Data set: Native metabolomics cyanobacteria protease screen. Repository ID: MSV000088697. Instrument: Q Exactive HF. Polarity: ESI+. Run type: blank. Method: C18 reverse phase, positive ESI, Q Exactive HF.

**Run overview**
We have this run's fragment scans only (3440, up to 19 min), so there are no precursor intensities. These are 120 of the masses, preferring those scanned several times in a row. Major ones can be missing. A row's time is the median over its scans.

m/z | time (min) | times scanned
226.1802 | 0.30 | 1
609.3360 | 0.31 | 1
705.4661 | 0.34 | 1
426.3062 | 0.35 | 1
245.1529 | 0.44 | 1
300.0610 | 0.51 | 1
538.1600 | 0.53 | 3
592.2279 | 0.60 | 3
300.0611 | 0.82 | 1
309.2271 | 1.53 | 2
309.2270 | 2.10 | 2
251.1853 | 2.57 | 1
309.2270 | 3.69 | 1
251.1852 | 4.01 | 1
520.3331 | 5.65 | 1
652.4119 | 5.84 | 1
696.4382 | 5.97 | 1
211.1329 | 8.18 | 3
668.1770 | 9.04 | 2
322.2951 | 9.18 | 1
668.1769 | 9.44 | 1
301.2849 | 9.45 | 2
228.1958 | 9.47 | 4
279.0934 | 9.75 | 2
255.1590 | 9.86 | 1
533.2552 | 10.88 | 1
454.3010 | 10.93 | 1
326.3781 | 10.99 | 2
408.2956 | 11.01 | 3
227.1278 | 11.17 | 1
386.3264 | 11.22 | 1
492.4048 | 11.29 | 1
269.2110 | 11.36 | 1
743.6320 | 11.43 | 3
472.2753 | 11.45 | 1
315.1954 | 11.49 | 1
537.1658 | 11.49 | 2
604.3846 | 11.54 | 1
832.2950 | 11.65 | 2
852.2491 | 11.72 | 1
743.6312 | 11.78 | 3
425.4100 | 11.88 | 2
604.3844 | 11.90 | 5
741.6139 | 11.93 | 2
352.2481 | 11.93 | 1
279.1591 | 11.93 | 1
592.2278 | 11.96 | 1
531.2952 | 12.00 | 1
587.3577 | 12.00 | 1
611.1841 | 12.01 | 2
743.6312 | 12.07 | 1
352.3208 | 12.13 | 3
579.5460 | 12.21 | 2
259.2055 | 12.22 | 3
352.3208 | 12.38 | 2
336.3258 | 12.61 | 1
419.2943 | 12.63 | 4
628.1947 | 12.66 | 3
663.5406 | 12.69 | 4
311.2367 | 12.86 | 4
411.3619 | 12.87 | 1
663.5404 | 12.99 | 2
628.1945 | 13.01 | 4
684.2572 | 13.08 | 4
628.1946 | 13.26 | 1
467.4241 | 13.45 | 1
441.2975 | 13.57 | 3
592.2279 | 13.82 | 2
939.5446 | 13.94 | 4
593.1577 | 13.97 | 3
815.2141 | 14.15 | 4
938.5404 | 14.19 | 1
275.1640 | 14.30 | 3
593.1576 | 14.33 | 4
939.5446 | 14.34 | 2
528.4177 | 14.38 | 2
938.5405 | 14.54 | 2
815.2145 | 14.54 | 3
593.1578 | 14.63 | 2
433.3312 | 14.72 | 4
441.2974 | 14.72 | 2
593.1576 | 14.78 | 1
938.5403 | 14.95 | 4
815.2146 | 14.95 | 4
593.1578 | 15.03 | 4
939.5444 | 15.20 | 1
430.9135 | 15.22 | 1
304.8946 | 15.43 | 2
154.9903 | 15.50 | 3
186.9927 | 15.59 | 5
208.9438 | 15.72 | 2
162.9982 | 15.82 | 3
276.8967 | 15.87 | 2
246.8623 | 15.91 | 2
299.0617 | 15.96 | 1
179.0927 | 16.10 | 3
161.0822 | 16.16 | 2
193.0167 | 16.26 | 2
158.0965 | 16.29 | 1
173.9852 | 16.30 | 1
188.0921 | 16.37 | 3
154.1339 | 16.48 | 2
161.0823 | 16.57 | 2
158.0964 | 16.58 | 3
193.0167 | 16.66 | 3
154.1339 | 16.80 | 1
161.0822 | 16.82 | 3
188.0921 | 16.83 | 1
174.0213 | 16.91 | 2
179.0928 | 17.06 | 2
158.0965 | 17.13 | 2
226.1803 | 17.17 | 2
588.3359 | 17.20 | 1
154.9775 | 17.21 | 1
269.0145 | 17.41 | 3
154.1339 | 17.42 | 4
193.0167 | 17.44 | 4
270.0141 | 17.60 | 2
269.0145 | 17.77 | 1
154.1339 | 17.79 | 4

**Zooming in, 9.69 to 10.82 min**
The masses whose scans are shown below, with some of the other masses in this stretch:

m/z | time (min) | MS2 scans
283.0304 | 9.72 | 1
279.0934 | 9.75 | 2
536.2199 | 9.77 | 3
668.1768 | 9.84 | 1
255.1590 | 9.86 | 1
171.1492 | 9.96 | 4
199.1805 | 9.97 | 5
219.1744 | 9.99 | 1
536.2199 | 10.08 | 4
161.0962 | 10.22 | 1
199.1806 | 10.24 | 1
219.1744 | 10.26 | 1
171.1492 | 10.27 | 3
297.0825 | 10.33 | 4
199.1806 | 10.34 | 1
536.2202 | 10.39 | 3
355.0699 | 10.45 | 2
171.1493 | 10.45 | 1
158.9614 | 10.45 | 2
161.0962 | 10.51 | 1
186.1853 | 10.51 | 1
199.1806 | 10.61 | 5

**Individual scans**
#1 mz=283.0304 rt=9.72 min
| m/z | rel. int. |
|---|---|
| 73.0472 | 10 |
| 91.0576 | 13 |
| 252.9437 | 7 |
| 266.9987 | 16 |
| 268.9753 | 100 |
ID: Likely inorganic or metal-containing ion. Estimated probability 0.80.

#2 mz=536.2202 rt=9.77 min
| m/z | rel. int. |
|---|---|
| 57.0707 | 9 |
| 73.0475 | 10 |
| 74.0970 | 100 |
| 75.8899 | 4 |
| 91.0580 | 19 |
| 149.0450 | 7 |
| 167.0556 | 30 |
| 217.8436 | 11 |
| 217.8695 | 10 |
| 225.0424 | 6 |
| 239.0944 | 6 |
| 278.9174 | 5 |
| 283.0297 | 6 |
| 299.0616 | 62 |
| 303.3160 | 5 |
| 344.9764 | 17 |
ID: Likely siloxane background ion. Estimated probability 0.95.

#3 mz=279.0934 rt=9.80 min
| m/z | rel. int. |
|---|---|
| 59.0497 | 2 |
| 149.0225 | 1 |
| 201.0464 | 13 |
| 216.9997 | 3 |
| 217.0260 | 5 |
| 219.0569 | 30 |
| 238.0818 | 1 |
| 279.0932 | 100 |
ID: Best ion formula, uncertain: C18H16OP+.

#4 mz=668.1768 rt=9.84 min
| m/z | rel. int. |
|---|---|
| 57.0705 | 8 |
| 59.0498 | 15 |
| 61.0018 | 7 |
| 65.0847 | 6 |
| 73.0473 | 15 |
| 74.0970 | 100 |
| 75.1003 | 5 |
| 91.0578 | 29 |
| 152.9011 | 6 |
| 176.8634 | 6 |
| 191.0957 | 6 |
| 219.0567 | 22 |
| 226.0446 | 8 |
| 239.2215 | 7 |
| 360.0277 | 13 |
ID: Low-mass fragments fit 74.0970 C4H12N+, 59.0498 C3H7O+, 57.0705 C4H9+.

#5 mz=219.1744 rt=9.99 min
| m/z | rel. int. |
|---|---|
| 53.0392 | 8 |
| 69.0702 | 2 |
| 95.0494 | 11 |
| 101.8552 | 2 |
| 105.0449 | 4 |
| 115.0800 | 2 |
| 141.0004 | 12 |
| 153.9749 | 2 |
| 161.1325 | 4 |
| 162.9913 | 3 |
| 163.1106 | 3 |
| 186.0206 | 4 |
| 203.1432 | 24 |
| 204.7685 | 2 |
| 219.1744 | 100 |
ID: Likely formula C15H22O ([M+H]+, ion C15H23O+). Estimated probability 0.84.
Peak formulas, by exact mass:
  m/z 219.1744 precursor
  m/z 203.1432 C14H19O+ (CH4 lost)
  m/z 161.1325 C12H17+ (C3H6O lost)
  m/z 95.0494 C6H7O+
  m/z 69.0702 C5H9+
  m/z 53.0392 C4H5+

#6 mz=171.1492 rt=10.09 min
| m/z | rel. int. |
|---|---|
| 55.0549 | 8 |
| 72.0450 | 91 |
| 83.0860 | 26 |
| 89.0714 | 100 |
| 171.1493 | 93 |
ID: Likely formula C9H18N2O ([M+H]+, ion C9H19N2O+). Estimated probability 0.91.
Candidates for C9H18N2O [M+H]+, with the chance of each:
  3-Cyclohexyl-1,1-dimethylurea, CN(C)C(=O)NC1CCCCC1: 28%
  none of these: 72%
Peak formulas, by exact mass:
  m/z 171.1493 precursor
  m/z 89.0714 C3H9N2O+ (C6H10 lost)
  m/z 83.0860 C6H11+ (C3H8N2O lost)
  m/z 72.0450 C3H6NO+ (C6H13N lost)
  m/z 55.0549 C4H7+

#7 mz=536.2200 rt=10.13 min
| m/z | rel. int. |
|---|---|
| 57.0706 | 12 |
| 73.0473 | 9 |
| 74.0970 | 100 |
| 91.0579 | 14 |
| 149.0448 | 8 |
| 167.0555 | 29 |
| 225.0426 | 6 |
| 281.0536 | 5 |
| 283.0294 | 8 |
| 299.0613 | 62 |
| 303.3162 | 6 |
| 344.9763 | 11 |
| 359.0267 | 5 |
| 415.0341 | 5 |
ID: Likely siloxane background ion. Estimated probability 0.95.

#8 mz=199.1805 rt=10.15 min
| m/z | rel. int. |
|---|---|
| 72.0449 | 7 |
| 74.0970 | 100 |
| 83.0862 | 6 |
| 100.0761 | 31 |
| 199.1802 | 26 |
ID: Likely formula C11H22N2O ([M+H]+, ion C11H23N2O+). Estimated probability 0.96. Class: Organic carbonic acids and derivatives.
Candidates for C11H22N2O [M+H]+, with the chance of each:
  3-cyclohexyl-1,1-diethylurea, CCN(CC)C(=O)NC1CCCCC1: 20%
  none of these: 80%
Peak formulas, by exact mass:
  m/z 199.1802 precursor
  m/z 100.0761 C5H10NO+ (C6H13N lost)
  m/z 83.0862 C6H11+
  m/z 74.0970 C4H12N+
  m/z 72.0449 C3H6NO+

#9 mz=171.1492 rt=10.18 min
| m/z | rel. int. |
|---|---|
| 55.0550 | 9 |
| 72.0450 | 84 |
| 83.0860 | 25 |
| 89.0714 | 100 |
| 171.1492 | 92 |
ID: Likely formula C9H18N2O ([M+H]+, ion C9H19N2O+). Estimated probability 0.91.
Candidates for C9H18N2O [M+H]+, with the chance of each:
  3-Cyclohexyl-1,1-dimethylurea, CN(C)C(=O)NC1CCCCC1: 28%
  none of these: 72%
Peak formulas, by exact mass:
  m/z 171.1492 precursor
  m/z 89.0714 C3H9N2O+ (C6H10 lost)
  m/z 83.0860 C6H11+ (C3H8N2O lost)
  m/z 72.0450 C3H6NO+ (C6H13N lost)
  m/z 55.0550 C4H7+

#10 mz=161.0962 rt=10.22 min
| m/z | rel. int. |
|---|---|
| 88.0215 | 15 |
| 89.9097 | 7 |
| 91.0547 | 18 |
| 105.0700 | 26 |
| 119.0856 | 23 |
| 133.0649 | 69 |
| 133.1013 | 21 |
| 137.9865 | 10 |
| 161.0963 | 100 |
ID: Ion formula C11H13O+; adduct and structure open. Estimated probability 1.00.
Peak formulas, by exact mass:
  m/z 161.0963 precursor
  m/z 133.1013 C10H13+ (CO lost)
  m/z 133.0649 C9H9O+ (C2H4 lost)
  m/z 119.0856 C9H11+ (C2H2O lost)
  m/z 105.0700 C8H9+ (C3H4O lost)
  m/z 91.0547 C7H7+ (C4H6O lost)

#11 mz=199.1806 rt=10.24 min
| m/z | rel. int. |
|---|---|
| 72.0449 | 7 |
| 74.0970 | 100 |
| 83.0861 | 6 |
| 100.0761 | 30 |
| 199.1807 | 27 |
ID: Likely formula C11H22N2O ([M+H]+, ion C11H23N2O+). Estimated probability 0.96. Class: Organic carbonic acids and derivatives.
Candidates for C11H22N2O [M+H]+, with the chance of each:
  3-cyclohexyl-1,1-diethylurea, CCN(CC)C(=O)NC1CCCCC1: 20%
  none of these: 80%
Peak formulas, by exact mass:
  m/z 199.1807 precursor
  m/z 100.0761 C5H10NO+ (C6H13N lost)
  m/z 83.0861 C6H11+
  m/z 74.0970 C4H12N+
  m/z 72.0449 C3H6NO+

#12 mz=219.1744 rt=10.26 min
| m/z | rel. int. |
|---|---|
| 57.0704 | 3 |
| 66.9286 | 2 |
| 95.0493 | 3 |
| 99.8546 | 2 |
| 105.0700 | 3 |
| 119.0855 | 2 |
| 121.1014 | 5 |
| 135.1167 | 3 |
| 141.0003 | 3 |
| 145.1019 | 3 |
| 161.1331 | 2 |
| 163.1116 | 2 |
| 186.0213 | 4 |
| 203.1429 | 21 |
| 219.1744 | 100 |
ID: Ion formula C15H23O+; adduct and structure open. Estimated probability 1.00.
Peak formulas, by exact mass:
  m/z 219.1744 precursor
  m/z 203.1429 C14H19O+ (CH4 lost)
  m/z 163.1116 C11H15O+ (C4H8 lost)
  m/z 161.1331 C12H17+ (C3H6O lost)
  m/z 145.1019 C11H13+ (C4H10O lost)
  m/z 135.1167 C10H15+ (C5H8O lost)
  m/z 121.1014 C9H13+ (C6H10O lost)
  m/z 119.0855 C9H11+
  m/z 105.0700 C8H9+
  m/z 95.0493 C6H7O+
  m/z 57.0704 C4H9+

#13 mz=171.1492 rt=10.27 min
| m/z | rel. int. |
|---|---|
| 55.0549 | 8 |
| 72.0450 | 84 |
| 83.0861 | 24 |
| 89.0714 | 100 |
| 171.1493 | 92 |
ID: Likely formula C9H18N2O ([M+H]+, ion C9H19N2O+). Estimated probability 0.91.
Candidates for C9H18N2O [M+H]+, with the chance of each:
  3-Cyclohexyl-1,1-dimethylurea, CN(C)C(=O)NC1CCCCC1: 28%
  none of these: 72%
Peak formulas, by exact mass:
  m/z 171.1493 precursor
  m/z 89.0714 C3H9N2O+ (C6H10 lost)
  m/z 83.0861 C6H11+ (C3H8N2O lost)
  m/z 72.0450 C3H6NO+ (C6H13N lost)
  m/z 55.0549 C4H7+

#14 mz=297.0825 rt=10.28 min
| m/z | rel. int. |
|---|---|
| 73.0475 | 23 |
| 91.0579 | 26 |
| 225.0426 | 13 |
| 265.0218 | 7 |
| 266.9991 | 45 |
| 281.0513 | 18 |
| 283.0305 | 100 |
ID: Reads as iron adduct ion (FeC10H25O4S+). Estimated probability 0.68.

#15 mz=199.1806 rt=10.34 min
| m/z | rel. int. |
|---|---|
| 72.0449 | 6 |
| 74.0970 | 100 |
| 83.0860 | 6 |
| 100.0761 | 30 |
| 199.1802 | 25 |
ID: Likely formula C11H22N2O ([M+H]+, ion C11H23N2O+). Estimated probability 0.96. Class: Organic carbonic acids and derivatives.
Candidates for C11H22N2O [M+H]+, with the chance of each:
  3-cyclohexyl-1,1-diethylurea, CCN(CC)C(=O)NC1CCCCC1: 20%
  none of these: 80%
Peak formulas, by exact mass:
  m/z 199.1802 precursor
  m/z 100.0761 C5H10NO+ (C6H13N lost)
  m/z 83.0860 C6H11+
  m/z 74.0970 C4H12N+
  m/z 72.0449 C3H6NO+

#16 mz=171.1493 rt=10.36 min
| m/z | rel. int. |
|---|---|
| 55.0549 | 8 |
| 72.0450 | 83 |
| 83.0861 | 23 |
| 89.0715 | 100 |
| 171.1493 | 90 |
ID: Likely formula C9H18N2O ([M+H]+, ion C9H19N2O+). Estimated probability 0.91.
Candidates for C9H18N2O [M+H]+, with the chance of each:
  3-Cyclohexyl-1,1-dimethylurea, CN(C)C(=O)NC1CCCCC1: 28%
  none of these: 72%
Peak formulas, by exact mass:
  m/z 171.1493 precursor
  m/z 89.0715 C3H9N2O+ (C6H10 lost)
  m/z 83.0861 C6H11+ (C3H8N2O lost)
  m/z 72.0450 C3H6NO+ (C6H13N lost)
  m/z 55.0549 C4H7+

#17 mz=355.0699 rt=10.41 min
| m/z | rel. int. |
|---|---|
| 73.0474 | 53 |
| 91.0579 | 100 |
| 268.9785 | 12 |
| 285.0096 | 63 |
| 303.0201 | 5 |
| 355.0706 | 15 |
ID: Likely siloxane background ion. Estimated probability 0.95.

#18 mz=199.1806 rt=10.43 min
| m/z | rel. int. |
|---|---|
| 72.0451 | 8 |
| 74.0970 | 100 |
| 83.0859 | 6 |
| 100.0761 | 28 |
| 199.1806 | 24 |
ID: Likely formula C11H22N2O ([M+H]+, ion C11H23N2O+). Estimated probability 0.96.
Candidates for C11H22N2O [M+H]+, with the chance of each:
  3-cyclohexyl-1,1-diethylurea, CCN(CC)C(=O)NC1CCCCC1: 20%
  none of these: 80%
Peak formulas, by exact mass:
  m/z 199.1806 precursor
  m/z 100.0761 C5H10NO+ (C6H13N lost)
  m/z 83.0859 C6H11+
  m/z 74.0970 C4H12N+
  m/z 72.0451 C3H6NO+

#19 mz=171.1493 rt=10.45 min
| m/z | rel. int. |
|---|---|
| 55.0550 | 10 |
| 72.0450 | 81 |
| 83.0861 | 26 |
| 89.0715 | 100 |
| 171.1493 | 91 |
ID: Likely formula C9H18N2O ([M+H]+, ion C9H19N2O+). Estimated probability 0.91.
Candidates for C9H18N2O [M+H]+, with the chance of each:
  3-Cyclohexyl-1,1-dimethylurea, CN(C)C(=O)NC1CCCCC1: 28%
  none of these: 72%
Peak formulas, by exact mass:
  m/z 171.1493 precursor
  m/z 89.0715 C3H9N2O+ (C6H10 lost)
  m/z 83.0861 C6H11+ (C3H8N2O lost)
  m/z 72.0450 C3H6NO+ (C6H13N lost)
  m/z 55.0550 C4H7+

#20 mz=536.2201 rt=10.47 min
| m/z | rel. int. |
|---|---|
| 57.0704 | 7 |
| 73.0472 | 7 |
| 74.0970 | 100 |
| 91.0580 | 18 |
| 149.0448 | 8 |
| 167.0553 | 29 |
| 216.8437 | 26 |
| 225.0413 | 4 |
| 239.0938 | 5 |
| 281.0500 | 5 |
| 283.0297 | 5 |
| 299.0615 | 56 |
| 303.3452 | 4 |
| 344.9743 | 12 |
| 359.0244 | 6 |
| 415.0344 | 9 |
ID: Likely siloxane background ion. Estimated probability 0.95.

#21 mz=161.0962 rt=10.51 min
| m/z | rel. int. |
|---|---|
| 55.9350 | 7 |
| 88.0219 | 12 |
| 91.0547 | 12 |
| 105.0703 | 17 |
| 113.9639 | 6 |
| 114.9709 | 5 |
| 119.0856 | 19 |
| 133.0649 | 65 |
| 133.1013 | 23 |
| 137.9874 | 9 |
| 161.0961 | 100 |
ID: Ion formula C11H13O+; adduct and structure open. Estimated probability 1.00.
Candidates for C11H14O2 [M+H-H2O]+, with the chance of each:
  3-(4-ethylphenyl)propanoic Acid, CCc1ccc(CCC(=O)O)cc1: 11%
  Ethyl 3-phenylpropionate, CCOC(=O)CCc1ccccc1: 6%
  none of these: 83%
Peak formulas, by exact mass:
  m/z 161.0961 precursor
  m/z 133.1013 C10H13+ (CO lost)
  m/z 133.0649 C9H9O+ (C2H4 lost)
  m/z 119.0856 C9H11+ (C2H2O lost)
  m/z 105.0703 C8H9+ (C3H4O lost)
  m/z 91.0547 C7H7+ (C4H6O lost)

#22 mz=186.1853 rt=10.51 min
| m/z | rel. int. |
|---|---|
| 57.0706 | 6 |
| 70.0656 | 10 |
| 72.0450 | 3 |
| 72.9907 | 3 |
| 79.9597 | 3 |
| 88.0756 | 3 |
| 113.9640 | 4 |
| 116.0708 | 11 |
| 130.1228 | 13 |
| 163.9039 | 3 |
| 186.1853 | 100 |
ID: Likely formula C11H23NO ([M+H]+, ion C11H24NO+). Estimated probability 0.94.
Peak formulas, by exact mass:
  m/z 186.1853 precursor
  m/z 130.1228 C7H16NO+ (C4H8 lost)
  m/z 88.0756 C4H10NO+ (C7H14 lost)
  m/z 72.0450 C3H6NO+
  m/z 70.0656 C4H8N+
  m/z 57.0706 C4H9+

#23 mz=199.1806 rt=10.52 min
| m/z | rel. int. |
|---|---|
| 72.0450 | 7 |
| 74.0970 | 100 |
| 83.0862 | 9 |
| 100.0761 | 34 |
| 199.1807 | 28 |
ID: Likely formula C11H22N2O ([M+H]+, ion C11H23N2O+). Estimated probability 0.96. Class: Organic carbonic acids and derivatives.
Candidates for C11H22N2O [M+H]+, with the chance of each:
  3-cyclohexyl-1,1-diethylurea, CCN(CC)C(=O)NC1CCCCC1: 20%
  none of these: 80%
Peak formulas, by exact mass:
  m/z 199.1807 precursor
  m/z 100.0761 C5H10NO+ (C6H13N lost)
  m/z 83.0862 C6H11+
  m/z 74.0970 C4H12N+
  m/z 72.0450 C3H6NO+

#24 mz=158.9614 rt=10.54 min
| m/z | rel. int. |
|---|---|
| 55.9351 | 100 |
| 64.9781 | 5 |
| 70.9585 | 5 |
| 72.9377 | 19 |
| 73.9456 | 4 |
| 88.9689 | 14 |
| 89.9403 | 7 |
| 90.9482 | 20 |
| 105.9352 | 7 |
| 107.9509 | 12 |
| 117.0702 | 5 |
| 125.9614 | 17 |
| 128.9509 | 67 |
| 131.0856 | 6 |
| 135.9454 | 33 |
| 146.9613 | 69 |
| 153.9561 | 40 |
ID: Likely salt cluster ion. Estimated probability 0.80.

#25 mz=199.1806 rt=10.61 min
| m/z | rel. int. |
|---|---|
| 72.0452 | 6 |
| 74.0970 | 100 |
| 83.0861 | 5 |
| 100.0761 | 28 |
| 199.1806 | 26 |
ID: Likely formula C11H22N2O ([M+H]+, ion C11H23N2O+). Estimated probability 0.96.
Candidates for C11H22N2O [M+H]+, with the chance of each:
  3-cyclohexyl-1,1-diethylurea, CCN(CC)C(=O)NC1CCCCC1: 20%
  none of these: 80%
Peak formulas, by exact mass:
  m/z 199.1806 precursor
  m/z 100.0761 C5H10NO+ (C6H13N lost)
  m/z 83.0861 C6H11+
  m/z 74.0970 C4H12N+
  m/z 72.0452 C3H6NO+

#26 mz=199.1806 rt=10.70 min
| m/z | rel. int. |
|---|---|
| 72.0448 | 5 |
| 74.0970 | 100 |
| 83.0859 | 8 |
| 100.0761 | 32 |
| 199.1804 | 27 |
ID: Likely formula C11H22N2O ([M+H]+, ion C11H23N2O+). Estimated probability 0.96. Class: Organic carbonic acids and derivatives.
Candidates for C11H22N2O [M+H]+, with the chance of each:
  3-cyclohexyl-1,1-diethylurea, CCN(CC)C(=O)NC1CCCCC1: 20%
  none of these: 80%
Peak formulas, by exact mass:
  m/z 199.1804 precursor
  m/z 100.0761 C5H10NO+ (C6H13N lost)
  m/z 83.0859 C6H11+
  m/z 74.0970 C4H12N+
  m/z 72.0448 C3H6NO+

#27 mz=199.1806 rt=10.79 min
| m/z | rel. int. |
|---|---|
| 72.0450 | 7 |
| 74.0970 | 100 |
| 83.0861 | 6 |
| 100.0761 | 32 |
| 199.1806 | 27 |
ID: Likely formula C11H22N2O ([M+H]+, ion C11H23N2O+). Estimated probability 0.96. Class: Organic carbonic acids and derivatives.
Candidates for C11H22N2O [M+H]+, with the chance of each:
  3-cyclohexyl-1,1-diethylurea, CCN(CC)C(=O)NC1CCCCC1: 20%
  none of these: 80%
Peak formulas, by exact mass:
  m/z 199.1806 precursor
  m/z 100.0761 C5H10NO+ (C6H13N lost)
  m/z 83.0861 C6H11+
  m/z 74.0970 C4H12N+
  m/z 72.0450 C3H6NO+

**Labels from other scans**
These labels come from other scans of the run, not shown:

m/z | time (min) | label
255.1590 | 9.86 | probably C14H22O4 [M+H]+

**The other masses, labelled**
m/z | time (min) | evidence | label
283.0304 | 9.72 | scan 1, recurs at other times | probably an inorganic or metal-containing ion (perhaps background, or a peak's tail)
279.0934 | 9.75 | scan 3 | tentatively C18H16OP+
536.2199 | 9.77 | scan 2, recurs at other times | probably a siloxane background ion (perhaps background, or a peak's tail)
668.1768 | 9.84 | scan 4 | unassigned
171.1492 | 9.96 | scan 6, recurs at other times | probably C9H18N2O [M+H]+ (perhaps background, or a peak's tail)
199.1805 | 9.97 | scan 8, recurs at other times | probably C11H22N2O [M+H]+ (perhaps background, or a peak's tail)
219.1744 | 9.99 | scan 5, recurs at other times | probably C15H22O [M+H]+ (perhaps background, or a peak's tail)
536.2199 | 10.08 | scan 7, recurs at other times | probably a siloxane background ion (perhaps background, or a peak's tail)
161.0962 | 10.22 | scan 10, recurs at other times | C11H13O+ (perhaps background, or a peak's tail)
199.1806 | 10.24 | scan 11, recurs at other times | probably C11H22N2O [M+H]+ (perhaps background, or a peak's tail)
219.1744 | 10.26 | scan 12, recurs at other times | C15H23O+ (perhaps background, or a peak's tail)
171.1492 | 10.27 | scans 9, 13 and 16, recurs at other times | probably C9H18N2O [M+H]+ (perhaps background, or a peak's tail)
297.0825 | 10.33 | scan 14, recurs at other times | probably an iron adduct ion (perhaps background, or a peak's tail)
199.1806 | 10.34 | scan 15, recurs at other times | probably C11H22N2O [M+H]+ (perhaps background, or a peak's tail)
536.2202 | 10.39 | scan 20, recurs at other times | probably a siloxane background ion (perhaps background, or a peak's tail)
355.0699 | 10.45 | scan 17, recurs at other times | probably a siloxane background ion (perhaps background, or a peak's tail)
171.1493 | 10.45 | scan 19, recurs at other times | probably C9H18N2O [M+H]+ (perhaps background, or a peak's tail)
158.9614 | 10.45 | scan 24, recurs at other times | probably a salt cluster ion (perhaps background, or a peak's tail)
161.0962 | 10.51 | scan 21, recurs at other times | C11H13O+ (perhaps background, or a peak's tail)
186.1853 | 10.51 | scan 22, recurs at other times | probably C11H23NO [M+H]+ (perhaps background, or a peak's tail)
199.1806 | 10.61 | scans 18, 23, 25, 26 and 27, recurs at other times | probably C11H22N2O [M+H]+ (perhaps background, or a peak's tail)